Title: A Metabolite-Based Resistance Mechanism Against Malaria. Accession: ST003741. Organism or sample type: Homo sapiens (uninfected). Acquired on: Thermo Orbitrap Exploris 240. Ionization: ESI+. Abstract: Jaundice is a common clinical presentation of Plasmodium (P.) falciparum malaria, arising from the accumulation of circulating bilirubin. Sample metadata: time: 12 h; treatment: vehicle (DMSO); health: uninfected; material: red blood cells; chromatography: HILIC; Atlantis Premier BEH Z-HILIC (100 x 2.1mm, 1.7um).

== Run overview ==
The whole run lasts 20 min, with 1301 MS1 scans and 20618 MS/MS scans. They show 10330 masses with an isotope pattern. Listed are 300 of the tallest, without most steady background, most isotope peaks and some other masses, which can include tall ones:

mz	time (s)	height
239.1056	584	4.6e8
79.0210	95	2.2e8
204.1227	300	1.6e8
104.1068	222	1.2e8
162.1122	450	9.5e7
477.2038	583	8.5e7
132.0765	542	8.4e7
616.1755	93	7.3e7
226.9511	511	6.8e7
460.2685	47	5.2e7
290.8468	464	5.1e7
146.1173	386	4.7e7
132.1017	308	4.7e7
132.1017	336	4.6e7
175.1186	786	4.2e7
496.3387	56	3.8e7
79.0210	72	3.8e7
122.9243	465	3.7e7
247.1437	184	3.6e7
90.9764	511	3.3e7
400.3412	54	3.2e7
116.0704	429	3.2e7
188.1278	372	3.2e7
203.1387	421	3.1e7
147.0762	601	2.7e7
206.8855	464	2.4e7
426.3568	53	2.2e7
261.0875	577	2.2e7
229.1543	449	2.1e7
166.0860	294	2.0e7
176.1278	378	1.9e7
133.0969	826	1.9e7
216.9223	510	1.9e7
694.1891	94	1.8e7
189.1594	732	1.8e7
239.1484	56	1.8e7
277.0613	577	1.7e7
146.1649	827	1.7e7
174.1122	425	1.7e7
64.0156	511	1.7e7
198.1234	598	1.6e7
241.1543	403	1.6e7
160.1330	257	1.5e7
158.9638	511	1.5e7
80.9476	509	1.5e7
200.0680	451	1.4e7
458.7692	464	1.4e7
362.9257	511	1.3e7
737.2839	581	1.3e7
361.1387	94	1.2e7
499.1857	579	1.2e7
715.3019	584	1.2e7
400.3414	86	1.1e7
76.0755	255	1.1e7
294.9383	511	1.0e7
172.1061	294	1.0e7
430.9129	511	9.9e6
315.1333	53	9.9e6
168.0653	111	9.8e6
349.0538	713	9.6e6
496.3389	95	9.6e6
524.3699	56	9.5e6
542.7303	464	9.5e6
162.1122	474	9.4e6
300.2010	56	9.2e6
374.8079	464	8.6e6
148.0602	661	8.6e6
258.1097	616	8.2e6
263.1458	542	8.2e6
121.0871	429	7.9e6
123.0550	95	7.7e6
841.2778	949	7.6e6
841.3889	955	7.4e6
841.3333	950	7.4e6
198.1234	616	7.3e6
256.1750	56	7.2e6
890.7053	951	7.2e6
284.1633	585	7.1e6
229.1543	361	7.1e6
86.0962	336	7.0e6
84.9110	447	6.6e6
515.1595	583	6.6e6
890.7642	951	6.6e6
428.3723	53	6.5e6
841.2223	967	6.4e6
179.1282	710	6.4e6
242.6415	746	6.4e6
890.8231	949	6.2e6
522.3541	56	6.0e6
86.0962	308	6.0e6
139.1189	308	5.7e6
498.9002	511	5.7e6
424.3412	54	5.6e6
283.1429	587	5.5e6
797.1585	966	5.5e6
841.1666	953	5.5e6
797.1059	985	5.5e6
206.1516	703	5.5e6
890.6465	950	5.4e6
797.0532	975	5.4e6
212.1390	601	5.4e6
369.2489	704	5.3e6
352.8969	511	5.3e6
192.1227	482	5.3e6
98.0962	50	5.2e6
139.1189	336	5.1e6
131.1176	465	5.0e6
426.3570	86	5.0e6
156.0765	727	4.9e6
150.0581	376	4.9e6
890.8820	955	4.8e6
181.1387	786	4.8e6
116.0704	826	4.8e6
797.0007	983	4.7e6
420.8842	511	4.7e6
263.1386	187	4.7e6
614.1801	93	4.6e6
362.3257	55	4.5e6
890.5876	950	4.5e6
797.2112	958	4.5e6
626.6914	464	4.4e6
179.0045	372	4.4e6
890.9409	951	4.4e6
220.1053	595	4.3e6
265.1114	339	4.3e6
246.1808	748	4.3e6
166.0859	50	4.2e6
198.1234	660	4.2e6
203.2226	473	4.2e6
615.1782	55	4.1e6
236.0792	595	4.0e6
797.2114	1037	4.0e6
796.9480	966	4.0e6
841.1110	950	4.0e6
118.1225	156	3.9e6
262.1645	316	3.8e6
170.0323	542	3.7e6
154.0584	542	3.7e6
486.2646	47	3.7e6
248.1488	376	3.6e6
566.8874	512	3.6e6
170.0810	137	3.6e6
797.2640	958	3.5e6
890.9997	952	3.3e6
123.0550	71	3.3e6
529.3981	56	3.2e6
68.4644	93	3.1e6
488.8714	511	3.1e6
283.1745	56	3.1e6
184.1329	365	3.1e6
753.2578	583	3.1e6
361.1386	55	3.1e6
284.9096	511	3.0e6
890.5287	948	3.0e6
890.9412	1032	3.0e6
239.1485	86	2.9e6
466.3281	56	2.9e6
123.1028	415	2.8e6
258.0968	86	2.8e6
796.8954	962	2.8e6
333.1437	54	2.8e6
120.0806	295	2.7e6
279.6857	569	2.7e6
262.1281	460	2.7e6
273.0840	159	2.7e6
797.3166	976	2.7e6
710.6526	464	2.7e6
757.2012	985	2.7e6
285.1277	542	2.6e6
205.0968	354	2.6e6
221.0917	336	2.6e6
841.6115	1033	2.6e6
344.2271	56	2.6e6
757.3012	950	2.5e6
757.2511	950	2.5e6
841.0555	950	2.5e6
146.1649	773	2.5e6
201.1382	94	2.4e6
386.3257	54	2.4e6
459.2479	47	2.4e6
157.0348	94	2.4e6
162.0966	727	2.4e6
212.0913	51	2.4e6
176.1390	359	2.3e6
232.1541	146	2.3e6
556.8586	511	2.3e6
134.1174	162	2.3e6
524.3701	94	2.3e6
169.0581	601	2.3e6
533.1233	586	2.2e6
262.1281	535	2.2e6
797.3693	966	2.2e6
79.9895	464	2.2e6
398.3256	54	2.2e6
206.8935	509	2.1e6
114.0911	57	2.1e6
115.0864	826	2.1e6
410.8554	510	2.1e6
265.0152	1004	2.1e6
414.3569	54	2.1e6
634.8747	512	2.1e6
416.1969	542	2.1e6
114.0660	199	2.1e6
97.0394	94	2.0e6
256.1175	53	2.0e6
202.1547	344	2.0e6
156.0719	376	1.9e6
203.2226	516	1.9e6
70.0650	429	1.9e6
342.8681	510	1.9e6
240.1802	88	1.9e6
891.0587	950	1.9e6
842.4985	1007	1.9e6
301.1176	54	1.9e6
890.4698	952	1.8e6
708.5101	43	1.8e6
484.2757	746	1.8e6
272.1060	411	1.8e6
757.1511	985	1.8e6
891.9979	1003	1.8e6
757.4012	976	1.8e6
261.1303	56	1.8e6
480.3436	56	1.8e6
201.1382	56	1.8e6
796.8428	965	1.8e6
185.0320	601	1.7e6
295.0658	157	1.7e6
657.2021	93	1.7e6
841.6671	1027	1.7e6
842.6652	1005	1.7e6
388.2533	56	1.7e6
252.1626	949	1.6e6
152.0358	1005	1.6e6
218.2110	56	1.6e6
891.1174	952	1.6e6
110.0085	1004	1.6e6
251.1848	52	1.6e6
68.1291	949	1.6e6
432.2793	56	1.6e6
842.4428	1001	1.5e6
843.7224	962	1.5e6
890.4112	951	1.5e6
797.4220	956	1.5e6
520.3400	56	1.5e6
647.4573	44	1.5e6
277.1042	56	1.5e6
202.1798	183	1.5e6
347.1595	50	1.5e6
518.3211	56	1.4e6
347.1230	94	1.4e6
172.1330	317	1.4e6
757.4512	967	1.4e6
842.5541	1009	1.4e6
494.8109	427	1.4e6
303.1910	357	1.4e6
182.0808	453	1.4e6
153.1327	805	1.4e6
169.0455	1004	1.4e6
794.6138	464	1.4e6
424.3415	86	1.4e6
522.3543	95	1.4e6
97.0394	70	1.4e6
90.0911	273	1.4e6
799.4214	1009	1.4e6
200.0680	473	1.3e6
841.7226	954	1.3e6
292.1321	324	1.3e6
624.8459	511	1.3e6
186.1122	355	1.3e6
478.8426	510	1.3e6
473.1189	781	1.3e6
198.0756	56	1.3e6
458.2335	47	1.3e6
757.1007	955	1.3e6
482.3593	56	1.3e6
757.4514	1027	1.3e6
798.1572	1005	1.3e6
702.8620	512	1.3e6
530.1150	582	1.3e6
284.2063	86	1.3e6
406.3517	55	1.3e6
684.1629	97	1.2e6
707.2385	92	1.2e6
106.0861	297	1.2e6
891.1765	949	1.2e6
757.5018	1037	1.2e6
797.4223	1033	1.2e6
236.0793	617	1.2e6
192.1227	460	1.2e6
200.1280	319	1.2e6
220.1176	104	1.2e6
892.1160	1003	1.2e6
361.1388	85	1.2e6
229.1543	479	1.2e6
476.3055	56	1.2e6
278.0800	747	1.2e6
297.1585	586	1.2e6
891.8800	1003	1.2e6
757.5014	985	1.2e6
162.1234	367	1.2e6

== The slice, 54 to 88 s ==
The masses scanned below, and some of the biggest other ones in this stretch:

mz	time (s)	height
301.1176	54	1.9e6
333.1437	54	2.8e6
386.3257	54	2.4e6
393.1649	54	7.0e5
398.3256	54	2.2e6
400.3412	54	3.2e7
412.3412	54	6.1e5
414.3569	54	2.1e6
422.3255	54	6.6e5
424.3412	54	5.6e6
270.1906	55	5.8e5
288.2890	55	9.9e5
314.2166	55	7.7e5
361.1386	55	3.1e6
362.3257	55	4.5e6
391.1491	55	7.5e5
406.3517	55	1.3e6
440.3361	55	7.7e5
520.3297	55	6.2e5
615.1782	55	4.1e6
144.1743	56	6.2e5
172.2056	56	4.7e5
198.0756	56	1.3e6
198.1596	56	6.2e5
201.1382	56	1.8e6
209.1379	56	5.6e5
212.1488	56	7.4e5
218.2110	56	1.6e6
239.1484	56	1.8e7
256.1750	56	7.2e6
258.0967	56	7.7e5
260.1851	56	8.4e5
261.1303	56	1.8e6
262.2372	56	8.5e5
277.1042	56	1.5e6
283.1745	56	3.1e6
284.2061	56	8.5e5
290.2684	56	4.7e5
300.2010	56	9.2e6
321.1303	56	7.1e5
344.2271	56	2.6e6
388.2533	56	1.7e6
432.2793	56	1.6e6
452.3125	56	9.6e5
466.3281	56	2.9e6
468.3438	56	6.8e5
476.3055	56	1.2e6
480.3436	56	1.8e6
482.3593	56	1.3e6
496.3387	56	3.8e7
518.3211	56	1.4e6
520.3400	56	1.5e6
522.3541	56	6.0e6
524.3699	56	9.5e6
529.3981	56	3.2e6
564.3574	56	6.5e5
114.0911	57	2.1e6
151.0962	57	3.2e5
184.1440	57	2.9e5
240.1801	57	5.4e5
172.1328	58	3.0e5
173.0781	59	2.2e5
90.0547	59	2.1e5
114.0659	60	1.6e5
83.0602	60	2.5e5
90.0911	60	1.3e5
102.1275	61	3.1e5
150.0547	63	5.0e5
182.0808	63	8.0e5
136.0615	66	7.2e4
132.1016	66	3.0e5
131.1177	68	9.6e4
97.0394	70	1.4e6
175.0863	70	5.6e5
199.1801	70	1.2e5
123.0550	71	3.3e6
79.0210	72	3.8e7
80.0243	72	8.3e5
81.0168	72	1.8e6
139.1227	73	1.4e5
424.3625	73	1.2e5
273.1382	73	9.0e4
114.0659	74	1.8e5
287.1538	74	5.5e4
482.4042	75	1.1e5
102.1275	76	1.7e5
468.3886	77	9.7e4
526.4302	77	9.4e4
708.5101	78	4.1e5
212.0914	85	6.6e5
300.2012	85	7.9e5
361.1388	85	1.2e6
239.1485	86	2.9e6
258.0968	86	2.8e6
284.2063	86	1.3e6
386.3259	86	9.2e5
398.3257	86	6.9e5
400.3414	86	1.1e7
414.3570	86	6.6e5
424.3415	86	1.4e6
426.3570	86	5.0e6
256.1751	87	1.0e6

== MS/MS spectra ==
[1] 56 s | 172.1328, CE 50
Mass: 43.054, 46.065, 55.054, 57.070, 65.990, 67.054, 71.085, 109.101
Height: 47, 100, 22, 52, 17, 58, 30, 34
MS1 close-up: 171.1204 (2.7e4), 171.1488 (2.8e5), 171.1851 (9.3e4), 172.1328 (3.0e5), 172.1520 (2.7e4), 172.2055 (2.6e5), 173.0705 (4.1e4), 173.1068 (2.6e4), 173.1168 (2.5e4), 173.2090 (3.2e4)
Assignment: Assigned product ions: 67.054 C5H7+, 46.065 C2H8N+. C9H18NO2+; most likely C9H17NO2 as [M+H]+. No structure assigned.
Structure candidates for C9H17NO2 [M+H]+, most likely first: 9% gabapentin, NCC1(CC(=O)O)CCCCC1; 4% NC(CC1CCCCC1)C(=O)O; 3% 5-butylpyrrolidine-2-carboxylic acid, CCCCC1CCC(C(=O)O)N1; 84% none of these

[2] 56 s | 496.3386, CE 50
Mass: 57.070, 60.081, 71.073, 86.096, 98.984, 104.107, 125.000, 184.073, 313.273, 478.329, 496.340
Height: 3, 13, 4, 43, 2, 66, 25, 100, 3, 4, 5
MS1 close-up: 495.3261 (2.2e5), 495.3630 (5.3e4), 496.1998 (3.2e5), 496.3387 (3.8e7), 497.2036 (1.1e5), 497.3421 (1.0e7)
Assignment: Fragment formulas: 184.073 C5H15NO4P+, 104.107 C5H14NO+. Level 3: LPC 16:0 | C24H50NO7P | [M+H]+.

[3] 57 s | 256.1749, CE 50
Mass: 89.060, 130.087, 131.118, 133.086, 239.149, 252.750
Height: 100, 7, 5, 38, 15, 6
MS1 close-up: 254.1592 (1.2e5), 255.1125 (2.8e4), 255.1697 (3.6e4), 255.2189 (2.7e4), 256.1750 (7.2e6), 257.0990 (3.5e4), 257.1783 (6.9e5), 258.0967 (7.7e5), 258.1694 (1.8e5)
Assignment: Precursor loses NH3 to 239.149. Peaks explained: 239.149 C10H23O6+, 133.086 C6H13O3+, 89.060 C4H9O2+. [M+NH4]+ of C10H22O6, probably pentaethylene glycol, OCCOCCOCCOCCOCCO.
Structure candidates for C10H22O6 [M+NH4]+, most likely first: 89% pentaethylene glycol, OCCOCCOCCOCCOCCO; 11% none of these

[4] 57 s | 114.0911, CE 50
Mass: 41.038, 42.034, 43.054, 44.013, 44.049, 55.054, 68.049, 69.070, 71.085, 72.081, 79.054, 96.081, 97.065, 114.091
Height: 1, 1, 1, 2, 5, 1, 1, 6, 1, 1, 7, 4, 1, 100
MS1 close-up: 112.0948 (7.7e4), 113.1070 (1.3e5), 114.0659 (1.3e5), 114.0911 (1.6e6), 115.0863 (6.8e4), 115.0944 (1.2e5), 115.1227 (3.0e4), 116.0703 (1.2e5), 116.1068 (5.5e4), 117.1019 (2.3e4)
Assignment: Precursor loses H2O to 96.081, H2O + NH3 to 79.054, CH3NO to 69.070, C2H6O to 68.049. Assigned ions: 79.054 C6H7+, 69.070 C5H9+. [M+H]+ of C6H11NO, probably Caprolactam, OC1=NCCCCC1.
Structure candidates for C6H11NO [M+H]+, most likely first: 80% Caprolactam, OC1=NCCCCC1; 9% Cyclohexanone oxime, ON=C1CCCCC1; 11% none of these

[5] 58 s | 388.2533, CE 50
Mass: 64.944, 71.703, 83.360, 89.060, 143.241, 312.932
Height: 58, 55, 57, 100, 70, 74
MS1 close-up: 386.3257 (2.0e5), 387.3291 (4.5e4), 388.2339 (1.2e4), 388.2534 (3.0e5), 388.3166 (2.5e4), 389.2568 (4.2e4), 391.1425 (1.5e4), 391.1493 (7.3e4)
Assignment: [M+NH4]+ of C16H34O9, probably Octaethylene glycol, OCCOCCOCCOCCOCCOCCOCCOCCO. Much of the strong signal is not assigned to this ion.

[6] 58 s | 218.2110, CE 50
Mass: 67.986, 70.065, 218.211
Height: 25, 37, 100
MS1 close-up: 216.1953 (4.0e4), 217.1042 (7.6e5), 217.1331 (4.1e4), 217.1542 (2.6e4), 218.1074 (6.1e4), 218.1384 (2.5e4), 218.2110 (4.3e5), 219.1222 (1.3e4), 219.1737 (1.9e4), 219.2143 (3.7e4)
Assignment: Composition C12H28NO2+; not identified further. This scan alone may not settle the call.
Structure candidates for C12H24O2 [M+NH4]+, most likely first: 5% Dodecanoic acid, CCCCCCCCCCCC(=O)O; 5% Ethyl decanoate, CCCCCCCCCC(=O)OCC; 4% Methyl undecanoate, CCCCCCCCCCC(=O)OC; 86% none of these

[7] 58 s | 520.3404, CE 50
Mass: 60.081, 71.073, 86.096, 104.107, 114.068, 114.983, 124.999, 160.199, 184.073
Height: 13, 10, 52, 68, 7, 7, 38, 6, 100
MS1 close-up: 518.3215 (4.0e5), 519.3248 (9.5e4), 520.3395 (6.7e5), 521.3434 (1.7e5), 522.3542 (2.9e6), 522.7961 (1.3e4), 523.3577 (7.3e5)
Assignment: Fragments: 184.073 C5H15NO4P+, 124.999 C2H6O4P+, 104.107 C5H14NO+, 86.096 C5H12N+, 60.081 C3H10N+. Level 3: LPC 18:2 | C26H50NO7P | [M+H]+.

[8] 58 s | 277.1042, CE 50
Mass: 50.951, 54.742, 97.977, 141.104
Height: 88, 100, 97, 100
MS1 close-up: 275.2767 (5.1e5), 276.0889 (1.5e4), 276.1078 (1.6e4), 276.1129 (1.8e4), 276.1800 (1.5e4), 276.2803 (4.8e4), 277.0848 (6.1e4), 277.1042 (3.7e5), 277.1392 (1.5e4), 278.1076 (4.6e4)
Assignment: Elutes with scan 3, and the two masses fit one molecule, C10H22O6, as [M+NH4]+ there and [M+K]+ here. The ion is then C10H22KO6+.

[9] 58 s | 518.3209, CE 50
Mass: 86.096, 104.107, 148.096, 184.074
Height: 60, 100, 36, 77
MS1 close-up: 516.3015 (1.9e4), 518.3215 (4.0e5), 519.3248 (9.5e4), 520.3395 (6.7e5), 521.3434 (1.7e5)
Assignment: Elutes with scan 2, and together they fit one molecule, C24H50NO7P, as [M+H]+ there and [M+Na]+ here. Assigned product ions: 148.096 C6H14NO3+, 104.107 C5H14NO+, 86.096 C5H12N+. Probably LPC 16:0, C24H50NO7P, as [M+Na]+.

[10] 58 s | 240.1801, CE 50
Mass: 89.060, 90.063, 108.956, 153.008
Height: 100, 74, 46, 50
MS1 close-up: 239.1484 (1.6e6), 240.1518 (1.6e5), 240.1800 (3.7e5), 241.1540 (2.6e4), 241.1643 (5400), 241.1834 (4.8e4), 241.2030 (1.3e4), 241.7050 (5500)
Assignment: Tentative composition C10H26NO5+. This scan alone may not settle the call. Much of the strong signal is not assigned to this ion.

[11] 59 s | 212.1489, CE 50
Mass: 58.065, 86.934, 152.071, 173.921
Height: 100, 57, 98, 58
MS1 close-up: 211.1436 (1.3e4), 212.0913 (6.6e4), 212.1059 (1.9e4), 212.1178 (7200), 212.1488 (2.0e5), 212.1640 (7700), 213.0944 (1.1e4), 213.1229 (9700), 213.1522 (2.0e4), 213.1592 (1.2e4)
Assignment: Tentative composition C8H22NO5+. Much of the strong signal is not assigned to this ion.

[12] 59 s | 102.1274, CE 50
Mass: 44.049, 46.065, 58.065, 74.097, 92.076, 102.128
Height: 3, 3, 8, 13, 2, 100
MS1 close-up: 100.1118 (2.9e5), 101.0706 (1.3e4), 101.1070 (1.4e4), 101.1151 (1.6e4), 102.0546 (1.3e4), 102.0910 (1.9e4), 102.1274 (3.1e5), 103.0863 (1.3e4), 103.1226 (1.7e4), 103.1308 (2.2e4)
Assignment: Fragments: 74.097 C4H12N+, 58.065 C3H8N+, 46.065 C2H8N+, 44.049 C2H6N+. Composition C6H16N+; not identified further.

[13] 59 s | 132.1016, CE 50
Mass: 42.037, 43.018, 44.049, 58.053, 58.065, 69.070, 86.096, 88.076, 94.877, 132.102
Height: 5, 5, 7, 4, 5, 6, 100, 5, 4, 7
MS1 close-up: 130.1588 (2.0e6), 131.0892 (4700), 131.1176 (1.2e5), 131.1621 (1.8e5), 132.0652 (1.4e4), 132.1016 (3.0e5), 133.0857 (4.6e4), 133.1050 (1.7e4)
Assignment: Peaks explained: 86.096 C5H12N+, 69.070 C5H9+, 44.049 C2H6N+. Composition C6H14NO2+; not identified further. Class: Carboxylic acids and derivatives.

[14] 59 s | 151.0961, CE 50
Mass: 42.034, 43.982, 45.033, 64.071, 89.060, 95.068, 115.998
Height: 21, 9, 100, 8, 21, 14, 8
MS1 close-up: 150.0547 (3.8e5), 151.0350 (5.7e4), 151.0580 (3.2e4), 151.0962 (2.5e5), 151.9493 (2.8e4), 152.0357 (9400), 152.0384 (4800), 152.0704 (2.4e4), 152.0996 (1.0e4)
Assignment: C6H15O4+; most likely C6H14O4 as [M+H]+. No structure assigned. This scan alone may not settle the call.
Structure candidates for C6H14O4 [M+H]+, most likely first: 35% Triethylene glycol, OCCOCCOCCO; 65% none of these

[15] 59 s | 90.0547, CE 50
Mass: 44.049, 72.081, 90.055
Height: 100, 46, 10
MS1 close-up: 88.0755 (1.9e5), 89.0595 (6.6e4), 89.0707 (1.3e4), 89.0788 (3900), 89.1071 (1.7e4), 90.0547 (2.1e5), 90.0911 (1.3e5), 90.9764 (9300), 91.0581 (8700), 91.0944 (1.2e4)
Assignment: Composition C3H8NO2+; not identified further. May be an in-source fragment.

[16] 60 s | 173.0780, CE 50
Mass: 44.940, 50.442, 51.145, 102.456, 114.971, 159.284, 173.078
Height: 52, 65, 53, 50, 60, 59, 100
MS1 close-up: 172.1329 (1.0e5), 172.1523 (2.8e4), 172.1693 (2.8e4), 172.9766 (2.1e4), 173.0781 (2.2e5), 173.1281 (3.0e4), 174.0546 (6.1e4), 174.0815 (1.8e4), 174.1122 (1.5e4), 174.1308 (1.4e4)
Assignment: Appears at about the same time as scan 14, and together they fit one molecule, C6H14O4, as [M+H]+ there and [M+Na]+ here. So this ion is probably C6H14NaO4+.

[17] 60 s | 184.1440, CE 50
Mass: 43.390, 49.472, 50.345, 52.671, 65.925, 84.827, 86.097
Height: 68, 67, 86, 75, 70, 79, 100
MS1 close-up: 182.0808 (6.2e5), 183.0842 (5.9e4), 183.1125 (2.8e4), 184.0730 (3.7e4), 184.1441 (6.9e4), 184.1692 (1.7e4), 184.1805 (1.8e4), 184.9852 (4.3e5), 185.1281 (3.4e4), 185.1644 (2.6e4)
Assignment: Tentative composition C9H18N3O+. This scan alone may not settle the call. Much of the strong signal is not assigned to this ion. The spectrum may be mixed.

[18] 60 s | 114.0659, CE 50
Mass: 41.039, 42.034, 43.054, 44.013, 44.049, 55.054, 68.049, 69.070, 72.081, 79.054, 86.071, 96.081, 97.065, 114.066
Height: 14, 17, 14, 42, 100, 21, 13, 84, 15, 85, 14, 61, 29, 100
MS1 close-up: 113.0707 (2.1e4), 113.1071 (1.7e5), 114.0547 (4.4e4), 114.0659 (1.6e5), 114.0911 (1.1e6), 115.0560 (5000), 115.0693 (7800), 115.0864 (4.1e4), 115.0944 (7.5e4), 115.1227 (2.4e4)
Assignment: Assigned ions: 86.071 C3H8N3+, 44.049 C2H6N+, 44.013 CH2NO+, 43.054 C3H7+, 42.034 C2H4N+, 41.039 C3H5+. C4H8N3O+; most likely C4H7N3O as [M+H]+. No structure assigned. The spectrum may be mixed.

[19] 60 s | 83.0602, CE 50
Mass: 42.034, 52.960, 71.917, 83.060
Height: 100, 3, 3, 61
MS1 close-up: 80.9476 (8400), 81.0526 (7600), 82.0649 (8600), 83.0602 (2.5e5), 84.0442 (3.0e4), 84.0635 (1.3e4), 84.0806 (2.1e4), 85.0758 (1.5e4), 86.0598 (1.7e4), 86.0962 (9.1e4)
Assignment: Composition C4H7N2+; not identified further.

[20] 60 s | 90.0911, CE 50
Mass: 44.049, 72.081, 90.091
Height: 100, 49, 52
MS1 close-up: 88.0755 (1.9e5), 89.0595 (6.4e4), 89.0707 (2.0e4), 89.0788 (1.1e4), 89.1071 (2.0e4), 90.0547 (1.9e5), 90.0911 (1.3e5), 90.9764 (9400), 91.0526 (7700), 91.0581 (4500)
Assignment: Peaks explained: 72.081 C4H10N+, 44.049 C2H6N+. C4H12NO+; most likely C4H11NO as [M+H]+. No structure assigned. Class: Organonitrogen compounds.
Structure candidates for C4H11NO [M+H]+, most likely first: 27% 2-(ethylamino)ethanol, CCNCCO; 25% Dimethylethanolamine, CN(C)CCO; 5% 3-(methylamino)propan-1-ol, CNCCCO; 43% none of these

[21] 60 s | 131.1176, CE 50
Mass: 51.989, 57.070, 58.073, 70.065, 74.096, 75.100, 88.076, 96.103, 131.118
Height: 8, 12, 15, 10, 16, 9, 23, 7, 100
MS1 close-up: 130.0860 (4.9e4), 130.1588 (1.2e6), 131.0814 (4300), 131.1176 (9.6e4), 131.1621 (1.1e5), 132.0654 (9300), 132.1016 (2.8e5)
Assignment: Fragment formulas: 88.076 C4H10NO+, 74.096 C4H12N+, 70.065 C4H8N+, 57.070 C4H9+. C6H15N2O+; most likely C6H14N2O as [M+H]+. No structure assigned. The spectrum may be mixed.

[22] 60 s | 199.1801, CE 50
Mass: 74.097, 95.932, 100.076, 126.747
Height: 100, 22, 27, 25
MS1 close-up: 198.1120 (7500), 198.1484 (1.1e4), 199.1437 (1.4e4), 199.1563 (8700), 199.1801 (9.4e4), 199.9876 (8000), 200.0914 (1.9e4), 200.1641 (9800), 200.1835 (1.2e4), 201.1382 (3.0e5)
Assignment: Assigned product ions: 100.076 C5H10NO+, 74.097 C4H12N+. C11H23N2O+; most likely C11H22N2O as [M+H]+. No structure assigned. Class: Organic carbonic acids and derivatives.
Structure candidates for C11H22N2O [M+H]+, most likely first: 37% 3-cyclohexyl-1,1-diethylurea, CCN(CC)C(=O)NC1CCCCC1; 63% none of these

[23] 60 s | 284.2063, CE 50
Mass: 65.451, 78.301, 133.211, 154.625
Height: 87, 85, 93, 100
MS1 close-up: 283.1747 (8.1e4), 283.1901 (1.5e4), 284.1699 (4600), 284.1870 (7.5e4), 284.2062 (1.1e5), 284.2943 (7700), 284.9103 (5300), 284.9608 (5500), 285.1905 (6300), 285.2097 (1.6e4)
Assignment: Tentative composition C12H30NO6+. This scan alone may not settle the call. Much of the strong signal is not assigned to this ion.

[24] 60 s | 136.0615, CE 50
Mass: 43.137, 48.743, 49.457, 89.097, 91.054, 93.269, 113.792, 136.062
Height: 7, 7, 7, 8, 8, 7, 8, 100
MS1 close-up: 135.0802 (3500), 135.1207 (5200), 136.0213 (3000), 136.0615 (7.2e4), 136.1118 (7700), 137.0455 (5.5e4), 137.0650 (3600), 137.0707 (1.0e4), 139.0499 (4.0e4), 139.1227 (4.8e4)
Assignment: Composition C5H6N5+; not identified further. This scan alone may not settle the call.

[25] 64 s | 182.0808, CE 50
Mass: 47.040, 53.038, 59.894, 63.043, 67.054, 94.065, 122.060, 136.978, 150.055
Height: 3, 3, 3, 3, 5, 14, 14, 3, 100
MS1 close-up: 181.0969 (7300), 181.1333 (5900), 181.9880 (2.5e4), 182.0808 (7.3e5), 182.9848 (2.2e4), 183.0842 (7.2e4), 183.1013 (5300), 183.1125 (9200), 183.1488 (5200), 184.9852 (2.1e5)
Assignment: Peaks explained: 150.055 C8H8NO2+, 122.060 C7H8NO+, 94.065 C6H8N+, 67.054 C5H7+. C9H12NO3+; most likely C9H11NO3 as [M+H]+. No structure assigned.
Structure candidates for C9H11NO3 [M+H]+, most likely first: 13% 3-hydroxy-5-(methoxymethyl)-2-methylpyridine-4-carbaldehyde, COCc1cnc(C)c(O)c1C=O; 7% 1-methoxy-6-methyl-1,3-dihydrofuro[3,4-c]pyridin-7-ol, COC1OCc2cnc(C)c(O)c21; 80% none of these

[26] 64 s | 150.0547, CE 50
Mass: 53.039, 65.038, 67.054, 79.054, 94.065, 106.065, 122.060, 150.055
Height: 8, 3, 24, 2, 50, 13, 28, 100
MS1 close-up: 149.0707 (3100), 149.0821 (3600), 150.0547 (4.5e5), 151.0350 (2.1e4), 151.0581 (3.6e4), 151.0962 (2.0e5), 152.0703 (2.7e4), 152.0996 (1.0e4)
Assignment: Elutes with scan 25, whose fragments include this mass, so it may be a piece formed before the scan. From this scan alone: Fragment formulas: 122.060 C7H8NO+, 106.065 C7H8N+, 94.065 C6H8N+, 67.054 C5H7+. Composition C8H8NO2+; not identified further.

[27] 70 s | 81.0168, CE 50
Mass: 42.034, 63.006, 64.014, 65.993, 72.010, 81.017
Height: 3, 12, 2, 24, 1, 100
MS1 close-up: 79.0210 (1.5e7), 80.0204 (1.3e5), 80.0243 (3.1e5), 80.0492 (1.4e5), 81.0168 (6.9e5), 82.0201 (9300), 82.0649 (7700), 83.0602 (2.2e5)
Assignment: Precursor loses H2O to 63.006. Small ions: 42.034 C2H4N+. No confident formula. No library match.

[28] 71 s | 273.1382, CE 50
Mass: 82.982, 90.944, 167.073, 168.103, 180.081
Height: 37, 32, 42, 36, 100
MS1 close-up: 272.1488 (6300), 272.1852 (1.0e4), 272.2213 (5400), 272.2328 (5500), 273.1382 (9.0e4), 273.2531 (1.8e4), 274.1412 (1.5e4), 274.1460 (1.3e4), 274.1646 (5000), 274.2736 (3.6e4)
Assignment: Tentative composition C19H17N2+. This scan alone may not settle the call.
Structure candidates for C19H16N2 [M+H]+, most likely first: 20% N,N'-diphenylbenzenecarboximidamide, c1ccc(N=C(Nc2ccccc2)c2ccccc2)cc1; 80% none of these

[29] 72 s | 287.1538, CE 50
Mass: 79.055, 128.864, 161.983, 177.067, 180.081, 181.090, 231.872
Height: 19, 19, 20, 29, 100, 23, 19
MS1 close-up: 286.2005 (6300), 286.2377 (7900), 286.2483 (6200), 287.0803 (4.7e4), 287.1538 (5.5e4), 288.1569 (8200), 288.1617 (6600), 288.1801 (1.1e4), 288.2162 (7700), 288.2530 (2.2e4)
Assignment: Tentative composition C20H19N2+. This scan alone may not settle the call.

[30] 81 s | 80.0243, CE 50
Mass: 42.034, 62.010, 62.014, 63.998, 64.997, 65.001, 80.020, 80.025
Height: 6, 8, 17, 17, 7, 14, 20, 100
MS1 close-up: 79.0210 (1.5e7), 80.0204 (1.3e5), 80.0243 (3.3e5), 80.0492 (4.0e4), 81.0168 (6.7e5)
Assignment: Precursor loses H2O to 62.014. Composition C2H7OS+; not identified further. What was isolated is the M+1 isotope of that ion.

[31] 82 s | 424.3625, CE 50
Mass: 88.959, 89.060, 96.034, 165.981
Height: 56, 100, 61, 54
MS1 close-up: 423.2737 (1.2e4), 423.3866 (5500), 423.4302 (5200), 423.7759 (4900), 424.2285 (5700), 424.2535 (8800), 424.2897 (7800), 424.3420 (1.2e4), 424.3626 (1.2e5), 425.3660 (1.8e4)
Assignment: Tentative composition C22H50NO6+. This scan alone may not settle the call. Much of the strong signal is not assigned to this ion.

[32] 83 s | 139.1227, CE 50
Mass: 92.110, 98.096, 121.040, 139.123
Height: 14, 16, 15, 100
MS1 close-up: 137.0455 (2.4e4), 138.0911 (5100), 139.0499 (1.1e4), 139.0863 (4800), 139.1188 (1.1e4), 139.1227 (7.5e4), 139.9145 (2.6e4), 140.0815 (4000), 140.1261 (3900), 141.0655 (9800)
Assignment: Tentative composition C8H15N2+.

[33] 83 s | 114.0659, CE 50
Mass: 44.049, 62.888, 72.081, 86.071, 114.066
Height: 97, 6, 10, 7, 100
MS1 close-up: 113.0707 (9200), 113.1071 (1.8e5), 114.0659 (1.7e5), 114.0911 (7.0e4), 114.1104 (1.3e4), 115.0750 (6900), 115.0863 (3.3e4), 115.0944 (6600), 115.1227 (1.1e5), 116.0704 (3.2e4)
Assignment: Assigned product ions: 86.071 C3H8N3+, 44.049 C2H6N+. [M+H]+ of C4H7N3O, probably Creatinine, CN1CC(=O)NC1=N. Class: Carboxylic acids and derivatives.
Structure candidates for C4H7N3O [M+H]+, most likely first: 86% Creatinine, CN1CC(=O)NC1=N; 14% none of these

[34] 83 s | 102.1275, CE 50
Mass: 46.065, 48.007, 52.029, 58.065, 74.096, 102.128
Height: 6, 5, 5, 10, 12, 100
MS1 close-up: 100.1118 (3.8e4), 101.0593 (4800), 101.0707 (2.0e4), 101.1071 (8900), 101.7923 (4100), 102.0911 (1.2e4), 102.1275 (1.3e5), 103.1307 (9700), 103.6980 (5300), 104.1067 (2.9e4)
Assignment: Precursor loses C2H4 to 74.096, C4H8 to 46.065. Fragment formulas: 74.096 C4H12N+, 58.065 C3H8N+. C6H16N+; most likely C6H15N as [M+H]+. No structure assigned. Class: Organonitrogen compounds.
Structure candidates for C6H15N [M+H]+, most likely first: 41% Triethylamine, CCN(CC)CC; 26% hexylamine, CCCCCCN; 6% methanidyl(pentan-2-yl)azanium, [CH2-][NH2+]C(C)CCC; 27% none of these

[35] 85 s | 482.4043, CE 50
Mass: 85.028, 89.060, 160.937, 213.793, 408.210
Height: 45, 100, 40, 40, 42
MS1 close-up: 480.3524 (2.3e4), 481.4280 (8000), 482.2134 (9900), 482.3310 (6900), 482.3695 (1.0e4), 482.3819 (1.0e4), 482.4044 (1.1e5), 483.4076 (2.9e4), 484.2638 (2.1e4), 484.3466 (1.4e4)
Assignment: C25H56NO7+; most likely C25H52O7 as [M+NH4]+. No structure assigned. This scan alone may not settle the call.
Structure candidates for C25H52O7 [M+NH4]+, most likely first: 23% CCCCCCCCCCCCCOCCOCCOCCOCCOCCOCCO; 4% CC(C)CCCCCCCCCCOCCOCCOCCOCCOCCOCCO; 73% none of these

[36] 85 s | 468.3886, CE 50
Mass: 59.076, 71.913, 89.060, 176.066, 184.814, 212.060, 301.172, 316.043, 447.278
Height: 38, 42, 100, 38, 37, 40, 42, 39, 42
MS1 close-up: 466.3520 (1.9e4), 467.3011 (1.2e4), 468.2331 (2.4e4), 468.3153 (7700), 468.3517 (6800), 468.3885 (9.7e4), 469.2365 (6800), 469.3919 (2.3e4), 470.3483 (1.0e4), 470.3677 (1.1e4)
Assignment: Composition C24H54NO7+; not identified further. This scan alone may not settle the call. Much of the strong signal is not assigned to this ion.

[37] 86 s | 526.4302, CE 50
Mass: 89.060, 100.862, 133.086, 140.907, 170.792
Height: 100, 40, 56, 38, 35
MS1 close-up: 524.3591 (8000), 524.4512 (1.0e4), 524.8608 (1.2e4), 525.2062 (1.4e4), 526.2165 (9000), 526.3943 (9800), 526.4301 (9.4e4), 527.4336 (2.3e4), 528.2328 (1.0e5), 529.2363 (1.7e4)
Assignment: Tentative composition C27H60NO8+. This scan alone may not settle the call.

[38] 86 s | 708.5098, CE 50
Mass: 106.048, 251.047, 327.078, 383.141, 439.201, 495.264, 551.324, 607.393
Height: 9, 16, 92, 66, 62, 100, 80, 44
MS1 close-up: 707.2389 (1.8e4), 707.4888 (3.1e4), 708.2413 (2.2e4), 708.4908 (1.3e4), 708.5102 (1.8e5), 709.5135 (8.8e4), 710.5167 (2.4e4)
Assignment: Ranked ion formulas (unconfirmed): C37H76NO7P2+, score 0.14. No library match.

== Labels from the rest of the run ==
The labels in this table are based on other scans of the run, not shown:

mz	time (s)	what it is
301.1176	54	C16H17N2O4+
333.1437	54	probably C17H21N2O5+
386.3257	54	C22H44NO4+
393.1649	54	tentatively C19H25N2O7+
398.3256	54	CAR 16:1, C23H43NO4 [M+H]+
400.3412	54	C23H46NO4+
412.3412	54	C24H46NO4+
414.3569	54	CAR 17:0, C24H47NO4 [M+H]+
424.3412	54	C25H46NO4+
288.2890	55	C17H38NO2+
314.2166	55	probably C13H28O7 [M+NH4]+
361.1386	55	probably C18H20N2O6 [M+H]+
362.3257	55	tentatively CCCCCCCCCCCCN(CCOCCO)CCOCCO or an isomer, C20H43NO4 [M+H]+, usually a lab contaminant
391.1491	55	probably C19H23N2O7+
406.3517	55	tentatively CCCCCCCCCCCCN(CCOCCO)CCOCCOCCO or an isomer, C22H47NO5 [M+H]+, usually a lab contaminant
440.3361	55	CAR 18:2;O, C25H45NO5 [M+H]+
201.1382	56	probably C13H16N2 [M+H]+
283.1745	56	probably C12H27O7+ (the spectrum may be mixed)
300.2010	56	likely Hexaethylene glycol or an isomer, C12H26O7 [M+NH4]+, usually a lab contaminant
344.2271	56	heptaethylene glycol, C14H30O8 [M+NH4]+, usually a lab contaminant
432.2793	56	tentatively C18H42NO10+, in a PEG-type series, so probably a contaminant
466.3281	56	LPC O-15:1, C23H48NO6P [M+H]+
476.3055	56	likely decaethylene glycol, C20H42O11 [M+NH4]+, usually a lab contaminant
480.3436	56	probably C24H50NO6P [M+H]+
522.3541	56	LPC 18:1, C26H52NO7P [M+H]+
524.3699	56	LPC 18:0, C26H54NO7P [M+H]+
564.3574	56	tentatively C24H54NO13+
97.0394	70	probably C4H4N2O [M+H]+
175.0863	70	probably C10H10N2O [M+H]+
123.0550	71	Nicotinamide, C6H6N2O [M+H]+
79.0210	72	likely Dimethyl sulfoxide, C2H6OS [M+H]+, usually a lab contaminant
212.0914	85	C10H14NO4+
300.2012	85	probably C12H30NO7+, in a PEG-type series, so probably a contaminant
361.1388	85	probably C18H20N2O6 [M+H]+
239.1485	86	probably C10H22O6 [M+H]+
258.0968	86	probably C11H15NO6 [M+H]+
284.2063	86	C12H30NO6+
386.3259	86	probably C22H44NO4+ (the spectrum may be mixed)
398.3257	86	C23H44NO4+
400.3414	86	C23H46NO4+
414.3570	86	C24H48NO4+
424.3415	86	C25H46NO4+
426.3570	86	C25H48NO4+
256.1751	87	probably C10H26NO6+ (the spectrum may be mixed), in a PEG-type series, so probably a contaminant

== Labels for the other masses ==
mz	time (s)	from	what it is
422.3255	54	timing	probably [M+H-H2O]+ of the molecule that gives 440.3361 (CAR 18:2;O)
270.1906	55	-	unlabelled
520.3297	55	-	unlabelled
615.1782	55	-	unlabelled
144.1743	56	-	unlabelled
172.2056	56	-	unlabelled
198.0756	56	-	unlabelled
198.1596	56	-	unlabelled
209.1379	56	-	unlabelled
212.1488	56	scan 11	tentatively C8H22NO5+ (the spectrum may be mixed)
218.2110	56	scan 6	probably C12H28NO2+
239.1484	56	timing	probably [M+H]+ of the molecule that gives 256.1750 (likely pentaethylene glycol), usually a lab contaminant
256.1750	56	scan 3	likely pentaethylene glycol, C10H22O6 [M+NH4]+, usually a lab contaminant
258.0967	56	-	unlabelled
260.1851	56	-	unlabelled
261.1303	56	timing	probably [M+Na]+ of the molecule that gives 256.1750 (likely pentaethylene glycol), usually a lab contaminant
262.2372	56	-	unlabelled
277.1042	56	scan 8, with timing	probably [M+K]+ of the molecule that gives 256.1750 (likely pentaethylene glycol), usually a lab contaminant
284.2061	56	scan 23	tentatively C12H30NO6+ (the spectrum may be mixed)
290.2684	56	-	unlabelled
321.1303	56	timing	probably [M+K]+ of the molecule that gives 300.2010 (likely Hexaethylene glycol or an isomer), usually a lab contaminant
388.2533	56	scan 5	likely Octaethylene glycol, C16H34O9 [M+NH4]+ (the spectrum may be mixed), usually a lab contaminant
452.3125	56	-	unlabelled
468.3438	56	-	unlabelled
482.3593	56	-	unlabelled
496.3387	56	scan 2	LPC 16:0, C24H50NO7P [M+H]+
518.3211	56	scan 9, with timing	probably [M+Na]+ of the molecule that gives 496.3387 (LPC 16:0)
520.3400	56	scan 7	LPC 18:2, C26H50NO7P [M+H]+
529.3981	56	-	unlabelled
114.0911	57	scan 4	likely Caprolactam, C6H11NO [M+H]+, usually a lab contaminant
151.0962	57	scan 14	probably C6H14O4 [M+H]+
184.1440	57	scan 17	tentatively C9H18N3O+ (the spectrum may be mixed)
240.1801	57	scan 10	tentatively C10H26NO5+ (the spectrum may be mixed)
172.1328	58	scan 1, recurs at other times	probably C9H17NO2 [M+H]+ (perhaps background, or a peak's tail)
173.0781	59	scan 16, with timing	probably [M+Na]+ of the molecule that gives 151.0962 (C6H14O4)
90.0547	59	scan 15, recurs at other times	C3H8NO2+ (perhaps background, or a peak's tail)
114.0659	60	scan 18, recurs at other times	probably C4H7N3O [M+H]+ (the spectrum may be mixed) (perhaps background, or a peak's tail)
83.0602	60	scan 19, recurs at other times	C4H7N2+ (perhaps background, or a peak's tail)
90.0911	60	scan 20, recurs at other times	probably C4H11NO [M+H]+ (perhaps background, or a peak's tail)
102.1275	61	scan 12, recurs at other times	C6H16N+ (perhaps background, or a peak's tail)
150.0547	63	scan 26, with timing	C8H8NO2+, probably an in-source fragment of the molecule that gives 182.0808 (C9H11NO3)
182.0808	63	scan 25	probably C9H11NO3 [M+H]+
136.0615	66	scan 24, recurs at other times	probably C5H6N5+ (perhaps background, or a peak's tail)
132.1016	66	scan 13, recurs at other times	C6H14NO2+ (perhaps background, or a peak's tail)
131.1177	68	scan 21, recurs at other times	probably C6H14N2O [M+H]+ (the spectrum may be mixed) (perhaps background, or a peak's tail)
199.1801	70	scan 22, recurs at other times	probably C11H22N2O [M+H]+ (perhaps background, or a peak's tail)
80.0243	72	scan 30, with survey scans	probably an isotope peak of 79.0210
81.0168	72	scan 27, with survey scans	probably an isotope peak of 79.0210
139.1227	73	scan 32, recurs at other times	tentatively C8H15N2+ (perhaps background, or a peak's tail)
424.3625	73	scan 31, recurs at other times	tentatively C22H50NO6+ (the spectrum may be mixed) (perhaps background, or a peak's tail)
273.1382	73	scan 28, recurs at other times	tentatively C19H17N2+ (perhaps background, or a peak's tail)
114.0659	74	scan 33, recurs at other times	likely Creatinine, C4H7N3O [M+H]+ (perhaps background, or a peak's tail)
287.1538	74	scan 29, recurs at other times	tentatively C20H19N2+ (perhaps background, or a peak's tail)
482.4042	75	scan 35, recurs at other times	probably C25H52O7 [M+NH4]+ (perhaps background, or a peak's tail)
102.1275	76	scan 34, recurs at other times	probably C6H15N [M+H]+ (perhaps background, or a peak's tail)
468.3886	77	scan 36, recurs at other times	probably C24H54NO7+ (the spectrum may be mixed) (perhaps background, or a peak's tail)
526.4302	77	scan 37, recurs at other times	tentatively C27H60NO8+ (perhaps background, or a peak's tail)
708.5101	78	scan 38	unlabelled

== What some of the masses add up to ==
- At 55 s, 2 masses probably come from one molecule, CAR 18:2;O (C25H45NO5): 440.3361 [M+H]+ and 422.3255 [M+H-H2O]+.
- At 56 s, 2 masses probably come from one molecule, LPC 16:0 (C24H50NO7P): 496.3387 [M+H]+ and 518.3211 [M+Na]+.
- At 56 s, 4 masses probably come from one molecule, likely pentaethylene glycol (C10H22O6), usually a lab contaminant: 256.1750 [M+NH4]+, 239.1484 [M+H]+, 261.1303 [M+Na]+ and 277.1042 [M+K]+.
- At 56 s, 2 masses probably come from one molecule, likely Hexaethylene glycol or an isomer (C12H26O7), usually a lab contaminant: 300.2010 [M+NH4]+ and 321.1303 [M+K]+.
- At 57 s, 2 masses probably come from one molecule, C6H14O4: 151.0962 [M+H]+ and 173.0781 [M+Na]+.
- At 63 s, 2 masses probably come from one molecule, C9H11NO3: 182.0808 [M+H]+ and 150.0547 fragment.